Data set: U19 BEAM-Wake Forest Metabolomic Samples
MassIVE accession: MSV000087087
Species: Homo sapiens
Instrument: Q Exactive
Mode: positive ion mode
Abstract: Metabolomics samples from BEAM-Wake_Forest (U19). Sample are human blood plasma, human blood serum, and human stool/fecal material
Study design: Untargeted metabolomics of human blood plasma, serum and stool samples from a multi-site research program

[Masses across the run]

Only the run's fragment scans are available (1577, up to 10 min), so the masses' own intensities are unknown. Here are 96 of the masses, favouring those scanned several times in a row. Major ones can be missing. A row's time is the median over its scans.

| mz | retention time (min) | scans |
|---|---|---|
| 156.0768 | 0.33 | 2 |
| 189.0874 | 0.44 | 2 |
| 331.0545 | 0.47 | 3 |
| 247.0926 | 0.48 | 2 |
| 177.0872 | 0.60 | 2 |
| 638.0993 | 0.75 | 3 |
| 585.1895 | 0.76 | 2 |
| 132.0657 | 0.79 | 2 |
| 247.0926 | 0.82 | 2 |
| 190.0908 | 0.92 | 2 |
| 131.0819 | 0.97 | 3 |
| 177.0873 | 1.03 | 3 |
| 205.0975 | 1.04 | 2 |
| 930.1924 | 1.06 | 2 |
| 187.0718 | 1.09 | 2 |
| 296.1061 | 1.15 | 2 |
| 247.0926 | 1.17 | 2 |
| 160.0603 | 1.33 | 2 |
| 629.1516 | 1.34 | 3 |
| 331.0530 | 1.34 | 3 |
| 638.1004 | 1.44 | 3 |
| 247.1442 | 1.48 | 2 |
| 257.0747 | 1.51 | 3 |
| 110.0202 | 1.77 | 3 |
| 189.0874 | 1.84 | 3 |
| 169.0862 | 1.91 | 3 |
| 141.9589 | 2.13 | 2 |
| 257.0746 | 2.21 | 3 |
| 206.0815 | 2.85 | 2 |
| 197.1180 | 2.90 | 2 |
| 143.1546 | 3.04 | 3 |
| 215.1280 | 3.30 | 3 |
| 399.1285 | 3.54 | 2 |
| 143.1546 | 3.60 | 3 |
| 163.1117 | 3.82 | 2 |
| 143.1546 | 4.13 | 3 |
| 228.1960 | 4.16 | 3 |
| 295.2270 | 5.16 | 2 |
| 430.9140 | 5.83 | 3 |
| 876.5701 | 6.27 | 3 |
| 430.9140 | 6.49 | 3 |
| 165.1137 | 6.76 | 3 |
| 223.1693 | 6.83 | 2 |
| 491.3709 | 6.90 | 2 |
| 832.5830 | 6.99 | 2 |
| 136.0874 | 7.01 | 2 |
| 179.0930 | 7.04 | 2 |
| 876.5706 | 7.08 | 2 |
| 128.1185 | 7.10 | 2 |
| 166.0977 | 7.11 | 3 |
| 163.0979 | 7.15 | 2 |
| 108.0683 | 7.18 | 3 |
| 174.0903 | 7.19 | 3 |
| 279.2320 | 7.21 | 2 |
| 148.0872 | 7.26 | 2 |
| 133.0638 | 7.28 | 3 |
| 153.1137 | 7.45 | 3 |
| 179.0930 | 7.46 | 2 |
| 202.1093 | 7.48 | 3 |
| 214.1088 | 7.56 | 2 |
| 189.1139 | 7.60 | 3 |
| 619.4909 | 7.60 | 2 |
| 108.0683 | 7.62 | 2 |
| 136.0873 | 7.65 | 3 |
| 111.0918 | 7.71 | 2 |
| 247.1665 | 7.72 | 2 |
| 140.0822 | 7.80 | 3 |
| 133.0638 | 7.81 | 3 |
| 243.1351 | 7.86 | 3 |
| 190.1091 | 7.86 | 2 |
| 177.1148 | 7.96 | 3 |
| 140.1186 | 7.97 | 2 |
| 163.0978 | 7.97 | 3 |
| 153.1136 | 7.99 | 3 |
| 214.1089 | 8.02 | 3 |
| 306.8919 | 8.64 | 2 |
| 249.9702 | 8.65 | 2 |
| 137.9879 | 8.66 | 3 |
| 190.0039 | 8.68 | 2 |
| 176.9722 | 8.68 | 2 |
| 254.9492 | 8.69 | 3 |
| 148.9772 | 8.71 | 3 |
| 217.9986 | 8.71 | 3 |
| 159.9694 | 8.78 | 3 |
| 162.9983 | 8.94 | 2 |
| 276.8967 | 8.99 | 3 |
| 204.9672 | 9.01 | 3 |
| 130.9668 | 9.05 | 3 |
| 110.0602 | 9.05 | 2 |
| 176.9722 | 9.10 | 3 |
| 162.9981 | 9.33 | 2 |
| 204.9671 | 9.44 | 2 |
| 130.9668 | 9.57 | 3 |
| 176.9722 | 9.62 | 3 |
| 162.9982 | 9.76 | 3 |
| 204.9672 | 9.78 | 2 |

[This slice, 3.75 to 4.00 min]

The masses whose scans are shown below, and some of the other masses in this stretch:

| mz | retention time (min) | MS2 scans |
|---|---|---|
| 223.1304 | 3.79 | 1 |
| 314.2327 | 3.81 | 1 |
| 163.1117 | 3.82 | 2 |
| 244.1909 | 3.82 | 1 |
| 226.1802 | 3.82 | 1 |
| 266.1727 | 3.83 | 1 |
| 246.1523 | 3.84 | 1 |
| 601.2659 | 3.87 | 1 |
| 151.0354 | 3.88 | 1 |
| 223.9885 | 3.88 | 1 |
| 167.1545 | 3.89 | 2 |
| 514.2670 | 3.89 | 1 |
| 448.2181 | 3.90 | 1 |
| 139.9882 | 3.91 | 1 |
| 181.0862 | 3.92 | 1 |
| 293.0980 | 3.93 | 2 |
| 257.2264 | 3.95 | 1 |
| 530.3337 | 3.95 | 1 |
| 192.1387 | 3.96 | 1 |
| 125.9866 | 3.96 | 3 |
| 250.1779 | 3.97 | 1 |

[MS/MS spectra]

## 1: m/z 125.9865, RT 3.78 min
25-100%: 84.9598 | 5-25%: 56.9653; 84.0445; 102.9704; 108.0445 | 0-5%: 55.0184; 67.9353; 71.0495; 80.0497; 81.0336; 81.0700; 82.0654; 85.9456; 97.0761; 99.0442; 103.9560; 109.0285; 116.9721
Reads as calcium adduct ion (CaC3H4NO2+). Confidence 0.65.

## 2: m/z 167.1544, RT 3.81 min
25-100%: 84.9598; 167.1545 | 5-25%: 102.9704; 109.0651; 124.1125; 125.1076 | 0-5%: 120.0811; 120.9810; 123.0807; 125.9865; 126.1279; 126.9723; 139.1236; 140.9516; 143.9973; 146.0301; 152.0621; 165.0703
Best ion formula, uncertain: C10H19N2+. The call may need more than this one scan.

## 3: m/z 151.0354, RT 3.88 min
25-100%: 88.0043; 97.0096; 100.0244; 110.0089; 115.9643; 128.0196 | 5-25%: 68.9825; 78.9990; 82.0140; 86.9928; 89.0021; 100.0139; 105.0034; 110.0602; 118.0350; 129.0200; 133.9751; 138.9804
Reads as magnesium adduct ion (MgC5H7N2O2+). This scan alone may not settle the call. Confidence 0.77.

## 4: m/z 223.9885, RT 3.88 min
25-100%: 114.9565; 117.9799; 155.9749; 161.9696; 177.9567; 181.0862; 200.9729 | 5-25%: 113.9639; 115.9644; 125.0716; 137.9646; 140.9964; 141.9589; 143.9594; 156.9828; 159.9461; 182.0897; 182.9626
Likely inorganic or metal-containing ion. Confidence 0.80.

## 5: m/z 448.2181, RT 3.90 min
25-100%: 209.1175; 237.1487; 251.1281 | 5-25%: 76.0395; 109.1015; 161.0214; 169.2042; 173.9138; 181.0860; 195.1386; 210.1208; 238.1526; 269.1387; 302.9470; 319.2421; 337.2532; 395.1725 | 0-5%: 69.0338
Best ion formula, uncertain: C20H34NO10+. Confidence 0.61.
Assigned peaks: 69.0338 C4H5O+; 109.1015 C8H13+; 181.0860 C10H13O3+; 195.1386 C12H19O2+; 209.1175 C12H17O3+; 237.1487 C14H21O3+; 251.1281 C14H19O4+ (C6H15NO6 lost); 269.1387 C14H21O5+ (C6H13NO5 lost)

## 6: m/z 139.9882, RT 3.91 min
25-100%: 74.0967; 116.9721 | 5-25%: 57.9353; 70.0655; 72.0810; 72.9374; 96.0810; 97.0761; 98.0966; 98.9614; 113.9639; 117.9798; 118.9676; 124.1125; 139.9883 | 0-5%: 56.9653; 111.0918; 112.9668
Likely inorganic or metal-containing ion. Confidence 0.80.

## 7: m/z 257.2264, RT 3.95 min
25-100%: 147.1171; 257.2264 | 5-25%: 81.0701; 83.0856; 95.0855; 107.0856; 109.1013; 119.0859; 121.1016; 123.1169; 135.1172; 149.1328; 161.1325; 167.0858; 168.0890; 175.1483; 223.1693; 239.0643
Best ion formula, uncertain: C19H29+. Confidence 0.87.
Candidates, with the chance of each: Androstenol, CC12C=CCC1C1CCC3CC(O)CCC3(C)C1CC2 as [M+H-H2O]+: 0.13; Androstane-3,17-diol, CC12CCC3C(CCC4CC(O)CCC43C)C1CCC2O as [M+H-2H2O]+: 0.11; CC12CCC3C(CCC4(O)CCCCC34C)C1CCC2O as [M+H-2H2O]+: 0.04; CC12CCCCC1=CCC1C2CCC2(C)C(O)CCC12 as [M+H-H2O]+: 0.04; other: 0.68
Assigned peaks: 81.0701 C6H9+ (C13H20 lost); 83.0856 C6H11+ (C13H18 lost); 95.0855 C7H11+ (C12H18 lost); 107.0856 C8H11+ (C11H18 lost); 109.1013 C8H13+ (C11H16 lost); 119.0859 C9H11+ (C10H18 lost); 121.1016 C9H13+ (C10H16 lost); 123.1169 C9H15+ (C10H14 lost); 135.1172 C10H15+ (C9H14 lost); 147.1171 C11H15+ (C8H14 lost); 149.1328 C11H17+ (C8H12 lost); 161.1325 C12H17+ (C7H12 lost); 175.1483 C13H19+ (C6H10 lost); 257.2264 precursor

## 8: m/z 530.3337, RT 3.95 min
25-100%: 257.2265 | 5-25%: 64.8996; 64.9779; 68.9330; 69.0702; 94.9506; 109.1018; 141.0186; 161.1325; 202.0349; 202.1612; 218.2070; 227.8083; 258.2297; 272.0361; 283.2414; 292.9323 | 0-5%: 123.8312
Ion C27H48NO9+, likely [M+NH4]+ of C27H44O9; structure open. Confidence 0.86. Class: Steroids and steroid derivatives. This scan alone may not settle the call.
Candidates for C27H44O9 [M+NH4]+, with the chance of each: Pregnanetriol 3a-O-b-glucuronide, CC(O)C1(O)CCC2C3CCC4CC(OC5OC(C(=O)O)C(O)C(O)C5O)CCC4(C)C3CCC21C: 0.30; CC(O)C1CCC2C3CC(OC4OC(C(=O)O)C(O)C(O)C4O)C4CC(O)CCC4(C)C3CCC12C: 0.06; CC(O)C1CCC2C3CC(O)C4CC(OC5OC(C(=O)O)C(O)C(O)C5O)CCC4(C)C3CCC12C: 0.04; CC12CCC(O)CC1CCC1C2CCC2(C)C(C(CO)OC3OC(C(=O)O)C(O)C(O)C3O)CCC12: 0.03; other: 0.57
Assigned peaks: 69.0702 C5H9+; 109.1018 C8H13+; 141.0186 C6H5O4+; 161.1325 C12H17+; 202.0349 C7H8NO6+; 257.2265 C19H29+; 283.2414 C21H31+

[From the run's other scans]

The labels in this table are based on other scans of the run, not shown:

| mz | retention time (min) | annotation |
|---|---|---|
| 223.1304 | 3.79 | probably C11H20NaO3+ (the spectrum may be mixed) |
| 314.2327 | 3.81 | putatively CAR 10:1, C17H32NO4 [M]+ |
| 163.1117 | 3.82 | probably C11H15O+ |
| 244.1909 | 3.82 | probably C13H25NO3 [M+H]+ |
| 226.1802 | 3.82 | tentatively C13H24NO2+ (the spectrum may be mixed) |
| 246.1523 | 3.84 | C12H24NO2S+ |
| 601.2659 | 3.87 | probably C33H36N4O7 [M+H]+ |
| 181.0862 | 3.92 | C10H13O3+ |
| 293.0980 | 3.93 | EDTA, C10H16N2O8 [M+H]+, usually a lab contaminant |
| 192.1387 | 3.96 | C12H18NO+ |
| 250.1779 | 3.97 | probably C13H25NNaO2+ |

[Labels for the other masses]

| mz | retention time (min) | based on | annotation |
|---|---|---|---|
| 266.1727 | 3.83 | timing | probably [M+Na]+ of the molecule that gives 244.1909 (C13H25NO3) |
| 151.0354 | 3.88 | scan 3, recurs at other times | probably a magnesium adduct ion (perhaps background, or a peak's tail) |
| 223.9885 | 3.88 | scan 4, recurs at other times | probably an inorganic or metal-containing ion (perhaps background, or a peak's tail) |
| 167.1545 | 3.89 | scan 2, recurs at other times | tentatively C10H19N2+ (perhaps background, or a peak's tail) |
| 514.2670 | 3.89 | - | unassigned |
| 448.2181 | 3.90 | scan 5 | tentatively C20H34NO10+ |
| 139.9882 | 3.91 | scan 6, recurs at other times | probably an inorganic or metal-containing ion (perhaps background, or a peak's tail) |
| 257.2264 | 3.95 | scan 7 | tentatively C19H29+ |
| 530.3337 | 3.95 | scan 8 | probably C27H44O9 [M+NH4]+ |
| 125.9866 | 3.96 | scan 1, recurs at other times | probably a calcium adduct ion (perhaps background, or a peak's tail) |

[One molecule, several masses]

- At 3.82 min, 2 masses probably come from one molecule, C13H25NO3: 244.1909 [M+H]+ and 266.1727 [M+Na]+.